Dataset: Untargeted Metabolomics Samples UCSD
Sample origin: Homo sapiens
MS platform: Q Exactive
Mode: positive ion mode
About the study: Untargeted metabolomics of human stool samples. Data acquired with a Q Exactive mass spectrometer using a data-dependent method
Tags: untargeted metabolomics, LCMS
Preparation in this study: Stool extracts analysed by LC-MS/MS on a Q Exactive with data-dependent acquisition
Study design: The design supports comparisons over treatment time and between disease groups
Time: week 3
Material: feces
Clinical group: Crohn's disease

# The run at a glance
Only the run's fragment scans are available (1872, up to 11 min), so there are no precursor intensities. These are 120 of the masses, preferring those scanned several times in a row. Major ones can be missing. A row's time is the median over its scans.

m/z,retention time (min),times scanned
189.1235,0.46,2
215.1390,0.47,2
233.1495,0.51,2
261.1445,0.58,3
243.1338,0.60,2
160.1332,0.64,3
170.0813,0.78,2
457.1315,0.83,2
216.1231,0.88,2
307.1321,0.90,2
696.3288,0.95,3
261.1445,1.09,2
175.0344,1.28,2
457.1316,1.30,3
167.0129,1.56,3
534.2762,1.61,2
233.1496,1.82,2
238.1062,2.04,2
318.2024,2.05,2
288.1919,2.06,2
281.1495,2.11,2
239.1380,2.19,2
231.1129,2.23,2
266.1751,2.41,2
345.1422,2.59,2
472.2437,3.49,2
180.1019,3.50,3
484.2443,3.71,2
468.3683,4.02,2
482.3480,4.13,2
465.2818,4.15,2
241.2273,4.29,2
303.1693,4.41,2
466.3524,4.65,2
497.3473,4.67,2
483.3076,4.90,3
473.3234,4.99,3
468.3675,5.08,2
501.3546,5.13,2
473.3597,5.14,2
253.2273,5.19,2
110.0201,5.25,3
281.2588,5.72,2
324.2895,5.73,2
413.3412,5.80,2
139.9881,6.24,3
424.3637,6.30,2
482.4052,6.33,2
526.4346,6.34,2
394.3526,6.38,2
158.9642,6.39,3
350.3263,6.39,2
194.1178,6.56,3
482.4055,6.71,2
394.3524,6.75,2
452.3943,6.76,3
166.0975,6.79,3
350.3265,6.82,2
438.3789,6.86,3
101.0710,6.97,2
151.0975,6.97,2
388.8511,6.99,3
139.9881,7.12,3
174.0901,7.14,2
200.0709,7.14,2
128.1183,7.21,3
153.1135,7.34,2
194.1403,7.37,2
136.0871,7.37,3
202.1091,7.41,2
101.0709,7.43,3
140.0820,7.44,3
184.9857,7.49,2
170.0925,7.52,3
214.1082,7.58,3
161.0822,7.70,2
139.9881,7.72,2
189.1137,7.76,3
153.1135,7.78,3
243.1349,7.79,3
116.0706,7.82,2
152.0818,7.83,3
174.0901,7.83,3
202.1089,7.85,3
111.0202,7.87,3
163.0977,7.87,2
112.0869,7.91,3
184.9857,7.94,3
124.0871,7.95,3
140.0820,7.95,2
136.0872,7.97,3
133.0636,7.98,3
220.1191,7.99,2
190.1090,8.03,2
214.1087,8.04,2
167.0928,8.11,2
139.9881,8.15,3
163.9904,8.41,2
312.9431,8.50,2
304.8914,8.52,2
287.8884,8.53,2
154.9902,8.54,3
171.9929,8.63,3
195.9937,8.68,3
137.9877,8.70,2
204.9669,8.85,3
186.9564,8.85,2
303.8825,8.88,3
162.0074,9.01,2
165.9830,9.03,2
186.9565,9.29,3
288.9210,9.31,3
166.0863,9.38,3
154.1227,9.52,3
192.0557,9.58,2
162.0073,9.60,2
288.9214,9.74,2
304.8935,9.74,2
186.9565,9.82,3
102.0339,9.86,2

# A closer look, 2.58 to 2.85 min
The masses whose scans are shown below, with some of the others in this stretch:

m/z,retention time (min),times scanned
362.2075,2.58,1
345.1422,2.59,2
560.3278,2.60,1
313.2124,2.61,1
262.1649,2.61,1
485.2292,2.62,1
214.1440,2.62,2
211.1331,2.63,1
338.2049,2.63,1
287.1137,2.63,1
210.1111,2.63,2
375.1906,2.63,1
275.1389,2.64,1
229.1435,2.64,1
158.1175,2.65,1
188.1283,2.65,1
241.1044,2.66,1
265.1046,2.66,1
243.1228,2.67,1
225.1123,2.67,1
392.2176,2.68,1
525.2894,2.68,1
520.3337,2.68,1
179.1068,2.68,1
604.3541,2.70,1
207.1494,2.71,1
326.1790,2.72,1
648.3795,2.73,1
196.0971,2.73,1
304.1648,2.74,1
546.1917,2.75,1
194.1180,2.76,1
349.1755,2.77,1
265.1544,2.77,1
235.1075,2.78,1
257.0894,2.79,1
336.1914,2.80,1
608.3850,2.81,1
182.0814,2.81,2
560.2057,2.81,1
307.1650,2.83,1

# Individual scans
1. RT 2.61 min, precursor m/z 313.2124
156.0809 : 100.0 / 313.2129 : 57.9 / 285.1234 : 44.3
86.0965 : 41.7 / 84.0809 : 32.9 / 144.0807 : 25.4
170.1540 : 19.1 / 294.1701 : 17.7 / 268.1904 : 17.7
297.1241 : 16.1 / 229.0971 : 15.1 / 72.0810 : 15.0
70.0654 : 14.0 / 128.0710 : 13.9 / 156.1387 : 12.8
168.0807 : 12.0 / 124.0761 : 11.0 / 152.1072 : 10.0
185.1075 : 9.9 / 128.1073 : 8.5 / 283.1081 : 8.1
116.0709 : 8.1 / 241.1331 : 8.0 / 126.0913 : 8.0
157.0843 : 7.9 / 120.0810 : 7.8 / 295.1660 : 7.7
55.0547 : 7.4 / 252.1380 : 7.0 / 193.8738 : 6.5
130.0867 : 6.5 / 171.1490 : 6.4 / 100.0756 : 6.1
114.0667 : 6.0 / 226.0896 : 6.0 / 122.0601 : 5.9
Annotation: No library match. No formula scored well. Losses from the precursor: CH3NO to 268.1904. By mass alone: 171.1490 C9H19N2O+, 170.1540 C10H20NO+, 156.1387 C9H18NO+, 152.1072 C9H14NO+, 130.0867 C6H12NO2+, 128.1073 C7H14NO+, 128.0710 C6H10NO2+, 126.0913 C7H12NO+, 124.0761 C7H10NO+, 122.0601 C7H8NO+, 120.0810 C8H10N+, 116.0709 C5H10NO2+, 100.0756 C5H10NO+, 86.0965 C5H12N+, 84.0809 C5H10N+, 72.0810 C4H10N+, 70.0654 C4H8N+, 55.0547 C4H7+.

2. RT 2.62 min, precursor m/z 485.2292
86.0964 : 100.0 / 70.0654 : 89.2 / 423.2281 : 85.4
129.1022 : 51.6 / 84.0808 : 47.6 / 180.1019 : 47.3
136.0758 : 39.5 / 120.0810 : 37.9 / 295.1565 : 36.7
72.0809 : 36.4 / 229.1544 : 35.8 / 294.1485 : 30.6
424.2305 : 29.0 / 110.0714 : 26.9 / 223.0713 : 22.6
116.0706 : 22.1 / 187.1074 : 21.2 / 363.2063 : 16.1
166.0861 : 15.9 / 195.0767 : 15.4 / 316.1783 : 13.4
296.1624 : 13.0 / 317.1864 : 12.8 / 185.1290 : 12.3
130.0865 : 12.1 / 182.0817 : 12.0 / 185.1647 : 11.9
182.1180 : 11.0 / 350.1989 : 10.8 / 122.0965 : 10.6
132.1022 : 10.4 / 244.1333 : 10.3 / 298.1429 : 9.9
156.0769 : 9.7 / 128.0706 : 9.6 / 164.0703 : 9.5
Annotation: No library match. Ranked ion formulas (unconfirmed): C26H33N2O7+ 0.37. By mass alone: 156.0769 C6H10N3O2+, 136.0758 C8H10NO+, 132.1022 C6H14NO2+, 130.0865 C6H12NO2+, 129.1022 C6H13N2O+, 128.0706 C6H10NO2+, 122.0965 C8H12N+, 120.0810 C8H10N+, 116.0706 C5H10NO2+, 110.0714 C5H8N3+, 86.0964 C5H12N+, 84.0808 C5H10N+, 72.0809 C4H10N+, 70.0654 C4H8N+.

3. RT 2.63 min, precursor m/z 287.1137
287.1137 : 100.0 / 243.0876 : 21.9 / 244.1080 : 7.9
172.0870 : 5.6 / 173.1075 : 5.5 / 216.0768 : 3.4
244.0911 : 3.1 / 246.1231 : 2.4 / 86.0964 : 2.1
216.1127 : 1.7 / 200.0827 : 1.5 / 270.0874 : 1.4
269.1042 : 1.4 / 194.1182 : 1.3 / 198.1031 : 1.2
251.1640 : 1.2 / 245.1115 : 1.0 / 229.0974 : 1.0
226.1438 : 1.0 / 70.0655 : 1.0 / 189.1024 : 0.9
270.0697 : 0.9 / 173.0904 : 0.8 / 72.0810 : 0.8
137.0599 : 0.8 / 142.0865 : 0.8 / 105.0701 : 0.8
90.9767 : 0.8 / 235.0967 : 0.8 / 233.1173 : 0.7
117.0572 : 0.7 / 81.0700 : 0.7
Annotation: [M+H]+ of C14H14N4O3, probably 10-(2-hydroxyethyl)-7,8-dimethylbenzo[g]pteridine-2,4-dione, Cc1cc2nc3c(=O)[nH]c(=O)nc-3n(CCO)c2cc1C.
Peak assignments:
m/z 70.0655 C4H8N+
m/z 172.0870 C10H10N3+
m/z 173.1075 C11H13N2+
m/z 189.1024 C11H13N2O+ (C3H2N2O2 lost)
m/z 198.1031 C12H12N3+ (C2H3NO3 lost)
m/z 200.0827 C11H10N3O+ (C3H5NO2 lost)
m/z 216.0768 C11H10N3O2+ (C3H5NO lost)
m/z 216.1127 C12H14N3O+ (C2HNO2 lost)
m/z 229.0974 C13H13N2O2+ (CH2N2O lost)
m/z 243.0876 C12H11N4O2+ (C2H4O lost)
m/z 244.1080 C13H14N3O2+ (HNCO lost)
m/z 269.1042 C14H13N4O2+ (H2O lost)
m/z 270.0874 C14H12N3O3+ (NH3 lost)
m/z 287.1137 C14H15N4O3+ (precursor)
Structure candidates for C14H14N4O3 [M+H]+, most likely first:
10-(2-hydroxyethyl)-7,8-dimethylbenzo[g]pteridine-2,4-dione, Cc1cc2nc3c(=O)[nH]c(=O)nc-3n(CCO)c2cc1C: 0.71
not listed: 0.29

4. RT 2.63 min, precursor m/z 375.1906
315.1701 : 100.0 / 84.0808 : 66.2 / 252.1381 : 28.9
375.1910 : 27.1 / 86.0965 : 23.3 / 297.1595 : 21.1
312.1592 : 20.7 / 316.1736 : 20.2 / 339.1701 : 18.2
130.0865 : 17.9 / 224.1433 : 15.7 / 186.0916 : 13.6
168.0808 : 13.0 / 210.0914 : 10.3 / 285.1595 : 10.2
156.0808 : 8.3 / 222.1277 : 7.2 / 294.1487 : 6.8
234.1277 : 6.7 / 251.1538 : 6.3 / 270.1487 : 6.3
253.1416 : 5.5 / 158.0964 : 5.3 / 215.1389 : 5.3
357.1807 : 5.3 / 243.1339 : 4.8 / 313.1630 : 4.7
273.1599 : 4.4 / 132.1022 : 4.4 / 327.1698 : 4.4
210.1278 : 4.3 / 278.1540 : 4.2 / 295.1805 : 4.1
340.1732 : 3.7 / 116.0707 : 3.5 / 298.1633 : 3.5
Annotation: Likely formula C20H26N2O5 ([M+H]+, ion C20H27N2O5+).
Peak assignments:
m/z 84.0808 C5H10N+
m/z 86.0965 C5H12N+
m/z 130.0865 C6H12NO2+
m/z 132.1022 C6H14NO2+
m/z 156.0808 C11H10N+
m/z 158.0964 C11H12N+
m/z 168.0808 C12H10N+
m/z 186.0916 C12H12NO+
m/z 210.0914 C14H12NO+
m/z 210.1278 C15H16N+
m/z 215.1389 C10H19N2O3+
m/z 222.1277 C16H16N+
m/z 224.1433 C16H18N+
m/z 234.1277 C17H16N+
m/z 243.1339 C11H19N2O4+
m/z 251.1538 C17H19N2+
m/z 252.1381 C17H18NO+
m/z 270.1487 C17H20NO2+
m/z 273.1599 C16H21N2O2+
m/z 278.1540 C19H20NO+
m/z 285.1595 C17H21N2O2+ (C3H6O3 lost)
m/z 294.1487 C19H20NO2+
m/z 295.1805 C19H23N2O+ (CH4O4 lost)
m/z 297.1595 C18H21N2O2+ (C2H6O3 lost)
m/z 312.1592 C19H22NO3+ (CH5NO2 lost)
m/z 315.1701 C18H23N2O3+ (C2H4O2 lost)
m/z 327.1698 C19H23N2O3+ (CH4O2 lost)
m/z 339.1701 C20H23N2O3+ (2 H2O lost)
m/z 357.1807 C20H25N2O4+ (H2O lost)
m/z 375.1910 C20H27N2O5+ (precursor)

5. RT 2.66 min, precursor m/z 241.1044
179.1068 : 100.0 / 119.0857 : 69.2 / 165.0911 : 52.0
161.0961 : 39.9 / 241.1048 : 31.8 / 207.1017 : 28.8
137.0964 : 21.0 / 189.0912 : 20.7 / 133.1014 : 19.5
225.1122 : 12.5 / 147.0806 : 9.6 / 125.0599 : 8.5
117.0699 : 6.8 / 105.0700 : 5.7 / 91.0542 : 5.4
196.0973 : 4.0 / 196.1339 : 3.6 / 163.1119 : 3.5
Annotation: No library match. No formula scored well. By mass alone: 117.0699 C9H9+, 105.0700 C8H9+, 91.0542 C7H7+.

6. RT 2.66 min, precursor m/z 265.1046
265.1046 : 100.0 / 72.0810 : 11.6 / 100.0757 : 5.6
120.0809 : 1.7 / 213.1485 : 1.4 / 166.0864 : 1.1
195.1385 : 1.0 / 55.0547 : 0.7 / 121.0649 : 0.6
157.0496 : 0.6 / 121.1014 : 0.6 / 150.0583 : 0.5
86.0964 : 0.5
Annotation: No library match. No formula scored well. By mass alone: 157.0496 C7H9O4+, 121.0649 C8H9O+, 120.0809 C8H10N+, 100.0757 C5H10NO+, 72.0810 C4H10N+, 55.0547 C4H7+.

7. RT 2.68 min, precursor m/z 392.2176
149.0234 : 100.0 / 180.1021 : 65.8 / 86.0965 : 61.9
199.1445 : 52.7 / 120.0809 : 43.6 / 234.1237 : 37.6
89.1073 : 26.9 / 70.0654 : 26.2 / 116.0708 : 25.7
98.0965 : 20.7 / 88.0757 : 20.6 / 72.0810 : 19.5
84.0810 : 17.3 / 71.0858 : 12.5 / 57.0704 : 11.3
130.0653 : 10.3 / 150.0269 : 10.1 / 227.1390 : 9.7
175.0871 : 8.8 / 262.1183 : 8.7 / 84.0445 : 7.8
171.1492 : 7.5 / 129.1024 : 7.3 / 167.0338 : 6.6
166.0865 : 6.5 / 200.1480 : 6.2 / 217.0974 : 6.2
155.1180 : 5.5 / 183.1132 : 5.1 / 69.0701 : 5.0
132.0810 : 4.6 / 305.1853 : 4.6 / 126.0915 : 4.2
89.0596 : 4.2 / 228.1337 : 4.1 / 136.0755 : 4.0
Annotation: Likely formula C20H29N3O5 ([M+H]+, ion C20H30N3O5+).
Peak assignments:
m/z 57.0704 C4H9+
m/z 69.0701 C5H9+
m/z 70.0654 C4H8N+
m/z 71.0858 C5H11+
m/z 72.0810 C4H10N+
m/z 84.0445 C4H6NO+
m/z 84.0810 C5H10N+
m/z 86.0965 C5H12N+
m/z 88.0757 C4H10NO+
m/z 89.1073 C4H13N2+
m/z 98.0965 C6H12N+
m/z 116.0708 C5H10NO2+
m/z 120.0809 C8H10N+
m/z 126.0915 C7H12NO+
m/z 129.1024 C6H13N2O+
m/z 130.0653 C9H8N+
m/z 132.0810 C9H10N+
m/z 149.0234 C8H5O3+
m/z 155.1180 C8H15N2O+
m/z 166.0865 C9H12NO2+
m/z 167.0338 C8H7O4+
m/z 171.1492 C9H19N2O+
m/z 175.0871 C10H11N2O+
m/z 180.1021 C10H14NO2+
m/z 183.1132 C9H15N2O2+
m/z 199.1445 C10H19N2O2+
m/z 217.0974 C12H13N2O2+
m/z 227.1390 C11H19N2O3+
m/z 228.1337 C10H18N3O3+
m/z 234.1237 C12H16N3O2+
m/z 262.1183 C13H16N3O3+
m/z 305.1853 C17H25N2O3+ (C3H5NO2 lost)

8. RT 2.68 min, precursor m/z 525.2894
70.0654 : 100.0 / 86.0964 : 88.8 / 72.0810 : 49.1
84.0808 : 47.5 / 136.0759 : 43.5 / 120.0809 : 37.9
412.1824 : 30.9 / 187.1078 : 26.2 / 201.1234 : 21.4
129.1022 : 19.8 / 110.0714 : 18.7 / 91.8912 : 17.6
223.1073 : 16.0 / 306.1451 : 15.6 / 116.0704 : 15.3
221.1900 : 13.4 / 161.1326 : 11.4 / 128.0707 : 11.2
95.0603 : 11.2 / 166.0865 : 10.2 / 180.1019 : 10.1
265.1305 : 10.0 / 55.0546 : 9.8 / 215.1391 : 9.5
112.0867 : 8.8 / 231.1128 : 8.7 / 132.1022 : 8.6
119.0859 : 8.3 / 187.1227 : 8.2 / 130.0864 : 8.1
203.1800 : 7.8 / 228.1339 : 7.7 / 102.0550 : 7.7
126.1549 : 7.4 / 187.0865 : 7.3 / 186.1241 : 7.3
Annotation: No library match. No formula scored well. By mass alone: 166.0865 C9H12NO2+, 161.1326 C12H17+, 136.0759 C8H10NO+, 132.1022 C6H14NO2+, 130.0864 C6H12NO2+, 129.1022 C6H13N2O+, 128.0707 C6H10NO2+, 120.0809 C8H10N+, 119.0859 C9H11+, 116.0704 C5H10NO2+, 112.0867 C5H10N3+, 110.0714 C5H8N3+, 102.0550 C4H8NO2+, 95.0603 C5H7N2+, 86.0964 C5H12N+, 84.0808 C5H10N+, 72.0810 C4H10N+, 70.0654 C4H8N+, 55.0546 C4H7+.

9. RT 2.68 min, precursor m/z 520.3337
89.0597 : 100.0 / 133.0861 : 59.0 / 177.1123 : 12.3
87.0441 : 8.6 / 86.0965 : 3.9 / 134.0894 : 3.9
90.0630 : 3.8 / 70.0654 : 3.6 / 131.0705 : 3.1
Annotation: Level 2: undecaethylene glycol | C22H46O12 | [M+NH4]+ | OCCOCCOCCOCCOCCOCCOCCOCCOCCOCCOCCO.
Peak assignments:
m/z 87.0441 C4H7O2+
m/z 89.0597 C4H9O2+ (piece *CCOCCO)
m/z 131.0705 C6H11O3+
m/z 133.0861 C6H13O3+ (piece *CCOCCOCCO)
m/z 177.1123 C8H17O4+ (piece *CCOCCOCCOCCO)

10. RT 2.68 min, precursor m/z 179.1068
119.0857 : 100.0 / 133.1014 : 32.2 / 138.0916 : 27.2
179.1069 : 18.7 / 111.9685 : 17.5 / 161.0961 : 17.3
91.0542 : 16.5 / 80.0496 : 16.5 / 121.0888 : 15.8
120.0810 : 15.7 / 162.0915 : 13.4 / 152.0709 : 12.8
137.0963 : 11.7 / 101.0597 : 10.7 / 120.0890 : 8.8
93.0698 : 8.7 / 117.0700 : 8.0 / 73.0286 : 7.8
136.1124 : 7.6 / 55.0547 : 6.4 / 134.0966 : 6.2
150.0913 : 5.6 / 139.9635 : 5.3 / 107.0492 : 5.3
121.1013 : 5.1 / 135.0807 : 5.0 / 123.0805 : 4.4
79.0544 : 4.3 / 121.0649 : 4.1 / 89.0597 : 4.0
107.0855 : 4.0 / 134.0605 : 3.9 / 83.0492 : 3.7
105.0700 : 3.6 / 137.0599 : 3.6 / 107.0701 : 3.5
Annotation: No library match. Ranked ion formulas (unconfirmed): C11H15O2+ 0.78. Under C11H15O2+: fragment formulas: 161.0961 C11H13O+, 137.0963 C9H13O+, 135.0807 C9H11O+, 133.1014 C10H13+, 123.0805 C8H11O+, 121.1013 C9H13+, 121.0649 C8H9O+, 119.0857 C9H11+, 117.0700 C9H9+, 107.0855 C8H11+, 107.0492 C7H7O+, 101.0597 C5H9O2+, 93.0698 C7H9+, 91.0542 C7H7+, 79.0544 C6H7+, 73.0286 C3H5O2+, 55.0547 C4H7+. Losses from the precursor: H2O to 161.0961, C2H2O to 137.0963, CH2O2 to 133.1014, C2H4O2 to 119.0857.

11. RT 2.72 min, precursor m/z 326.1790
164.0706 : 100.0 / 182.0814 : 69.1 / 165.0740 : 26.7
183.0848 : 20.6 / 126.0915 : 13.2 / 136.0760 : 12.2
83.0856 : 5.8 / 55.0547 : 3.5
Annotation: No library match. Ranked ion formulas (unconfirmed): C17H28NO3S+ 0.17. By mass alone: 136.0760 C8H10NO+, 126.0915 C7H12NO+, 83.0856 C6H11+.

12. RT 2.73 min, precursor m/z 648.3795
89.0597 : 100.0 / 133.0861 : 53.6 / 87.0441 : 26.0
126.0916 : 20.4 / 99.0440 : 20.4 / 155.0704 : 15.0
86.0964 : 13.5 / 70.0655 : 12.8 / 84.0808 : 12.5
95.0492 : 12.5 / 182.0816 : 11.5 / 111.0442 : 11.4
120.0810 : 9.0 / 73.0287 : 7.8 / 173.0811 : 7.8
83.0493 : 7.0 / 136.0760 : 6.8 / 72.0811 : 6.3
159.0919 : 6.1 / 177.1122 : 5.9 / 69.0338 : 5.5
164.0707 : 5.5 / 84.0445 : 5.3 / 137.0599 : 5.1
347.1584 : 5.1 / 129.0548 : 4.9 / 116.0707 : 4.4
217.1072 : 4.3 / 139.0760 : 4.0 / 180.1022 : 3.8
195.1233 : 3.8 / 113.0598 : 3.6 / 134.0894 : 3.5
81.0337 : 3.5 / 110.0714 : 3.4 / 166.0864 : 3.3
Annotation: Best ion formula, uncertain: C28H58NO15+.
Peak assignments:
m/z 69.0338 C4H5O+
m/z 73.0287 C3H5O2+
m/z 83.0493 C5H7O+
m/z 87.0441 C4H7O2+
m/z 89.0597 C4H9O2+
m/z 95.0492 C6H7O+
m/z 99.0440 C5H7O2+
m/z 111.0442 C6H7O2+
m/z 129.0548 C6H9O3+
m/z 133.0861 C6H13O3+
m/z 137.0599 C8H9O2+
m/z 155.0704 C8H11O3+
m/z 164.0707 C9H10NO2+
m/z 173.0811 C8H13O4+
m/z 177.1122 C8H17O4+
m/z 182.0816 C9H12NO3+
m/z 217.1072 C10H17O5+

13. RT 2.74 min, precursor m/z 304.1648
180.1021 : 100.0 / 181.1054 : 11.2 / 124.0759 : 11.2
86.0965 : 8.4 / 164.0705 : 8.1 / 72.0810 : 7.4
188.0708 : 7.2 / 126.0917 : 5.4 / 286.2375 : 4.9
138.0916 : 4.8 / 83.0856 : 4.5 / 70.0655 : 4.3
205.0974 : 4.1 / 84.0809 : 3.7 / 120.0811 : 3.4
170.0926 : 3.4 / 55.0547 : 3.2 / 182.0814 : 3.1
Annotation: Likely formula C16H18N2O3 ([M+NH4]+, ion C16H22N3O3+).
Peak assignments:
m/z 70.0655 C4H8N+
m/z 72.0810 C4H10N+
m/z 83.0856 C6H11+
m/z 86.0965 C5H12N+
m/z 124.0759 C7H10NO+
m/z 126.0917 C7H12NO+
m/z 138.0916 C8H12NO+
m/z 164.0705 C9H10NO2+
m/z 180.1021 C10H14NO2+
m/z 188.0708 C11H10NO2+
m/z 205.0974 C11H13N2O2+ (C5H9NO lost)

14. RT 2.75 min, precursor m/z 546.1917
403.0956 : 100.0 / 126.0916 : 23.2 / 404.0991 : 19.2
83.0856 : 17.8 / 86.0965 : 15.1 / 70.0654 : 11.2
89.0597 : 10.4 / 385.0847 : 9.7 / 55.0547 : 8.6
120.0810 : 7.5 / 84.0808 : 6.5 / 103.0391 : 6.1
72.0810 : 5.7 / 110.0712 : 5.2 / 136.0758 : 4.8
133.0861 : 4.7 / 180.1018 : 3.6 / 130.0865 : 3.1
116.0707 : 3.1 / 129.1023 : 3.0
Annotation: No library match. No formula scored well. By mass alone: 126.0916 C7H12NO+, 120.0810 C8H10N+, 110.0712 C5H8N3+, 103.0391 C4H7O3+, 89.0597 C4H9O2+, 86.0965 C5H12N+, 84.0808 C5H10N+, 83.0856 C6H11+, 72.0810 C4H10N+, 70.0654 C4H8N+, 55.0547 C4H7+.

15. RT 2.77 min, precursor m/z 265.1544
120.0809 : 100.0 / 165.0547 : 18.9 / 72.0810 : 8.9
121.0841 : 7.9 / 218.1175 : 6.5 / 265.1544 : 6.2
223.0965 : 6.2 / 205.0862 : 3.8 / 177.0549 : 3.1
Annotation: Likely Phenylalanylvaline, CC(C)C(NC(=O)C(N)Cc1ccccc1)C(=O)O or a close isomer (C14H20N2O3, [M+H]+). Likely class: Carboxylic acids and derivatives.
Peak assignments:
m/z 72.0810 C4H10N+
m/z 120.0809 C8H10N+
m/z 165.0547 C9H9O3+
m/z 218.1175 C13H16NO2+ (CH5NO lost)
m/z 265.1544 C14H21N2O3+ (precursor)
Structure candidates for C14H20N2O3 [M+H]+, most likely first:
Phenylalanylvaline, CC(C)C(NC(=O)C(N)Cc1ccccc1)C(=O)O: 0.38
not listed: 0.62

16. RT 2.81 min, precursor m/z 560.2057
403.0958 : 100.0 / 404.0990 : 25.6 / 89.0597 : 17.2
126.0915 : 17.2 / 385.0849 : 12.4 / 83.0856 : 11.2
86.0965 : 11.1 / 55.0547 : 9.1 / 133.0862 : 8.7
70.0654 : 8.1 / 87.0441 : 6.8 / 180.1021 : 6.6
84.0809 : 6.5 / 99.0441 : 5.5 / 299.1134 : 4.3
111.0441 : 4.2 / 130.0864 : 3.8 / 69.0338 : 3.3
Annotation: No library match. Ranked ion formulas (unconfirmed): C21H35N3NaO13+ 0.10. By mass alone: 133.0862 C6H13O3+, 126.0915 C7H12NO+, 99.0441 C5H7O2+, 89.0597 C4H9O2+, 87.0441 C4H7O2+, 86.0965 C5H12N+, 84.0809 C5H10N+, 83.0856 C6H11+, 70.0654 C4H8N+, 55.0547 C4H7+.

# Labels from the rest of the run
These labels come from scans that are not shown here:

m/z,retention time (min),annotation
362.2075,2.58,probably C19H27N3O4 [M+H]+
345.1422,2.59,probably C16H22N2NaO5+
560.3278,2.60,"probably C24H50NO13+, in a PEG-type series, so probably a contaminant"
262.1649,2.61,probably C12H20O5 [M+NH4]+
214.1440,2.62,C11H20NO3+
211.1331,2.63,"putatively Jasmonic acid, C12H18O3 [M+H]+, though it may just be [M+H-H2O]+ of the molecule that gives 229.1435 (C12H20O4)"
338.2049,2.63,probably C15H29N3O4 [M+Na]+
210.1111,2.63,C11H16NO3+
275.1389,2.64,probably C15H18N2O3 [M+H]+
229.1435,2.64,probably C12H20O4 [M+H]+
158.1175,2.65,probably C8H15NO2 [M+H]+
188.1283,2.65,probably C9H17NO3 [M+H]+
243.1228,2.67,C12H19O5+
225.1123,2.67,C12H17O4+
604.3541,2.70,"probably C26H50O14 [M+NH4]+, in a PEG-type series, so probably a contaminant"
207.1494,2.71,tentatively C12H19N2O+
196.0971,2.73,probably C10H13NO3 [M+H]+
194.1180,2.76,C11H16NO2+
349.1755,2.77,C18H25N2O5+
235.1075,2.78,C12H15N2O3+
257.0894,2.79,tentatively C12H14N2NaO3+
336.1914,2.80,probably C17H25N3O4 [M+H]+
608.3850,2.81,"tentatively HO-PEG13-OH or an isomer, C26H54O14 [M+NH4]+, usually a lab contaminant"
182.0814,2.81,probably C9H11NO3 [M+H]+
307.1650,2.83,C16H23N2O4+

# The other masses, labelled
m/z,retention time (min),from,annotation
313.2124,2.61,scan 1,unknown
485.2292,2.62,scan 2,unknown
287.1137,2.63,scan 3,"likely 10-(2-hydroxyethyl)-7,8-dimethylbenzo[g]pteridine-2,4-dione, C14H14N4O3 [M+H]+"
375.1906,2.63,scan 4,probably C20H26N2O5 [M+H]+
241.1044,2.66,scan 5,unknown
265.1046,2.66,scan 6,unknown
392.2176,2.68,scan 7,probably C20H29N3O5 [M+H]+
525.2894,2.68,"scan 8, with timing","probably [M+Na]+ of the molecule that gives 520.3337 (putatively undecaethylene glycol), usually a lab contaminant"
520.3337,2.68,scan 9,"putatively undecaethylene glycol, C22H46O12 [M+NH4]+, usually a lab contaminant"
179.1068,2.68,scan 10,unknown
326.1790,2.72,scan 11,unknown
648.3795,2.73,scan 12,"tentatively C28H58NO15+, in a PEG-type series, so probably a contaminant"
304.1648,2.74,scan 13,probably C16H18N2O3 [M+NH4]+
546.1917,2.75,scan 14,unknown
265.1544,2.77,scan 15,"likely Phenylalanylvaline or an isomer, C14H20N2O3 [M+H]+"
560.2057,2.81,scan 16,unknown

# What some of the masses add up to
- At 2.68 min, 2 masses probably come from one molecule, putatively undecaethylene glycol (C22H46O12), usually a lab contaminant: 520.3337 [M+NH4]+ and 525.2894 [M+Na]+.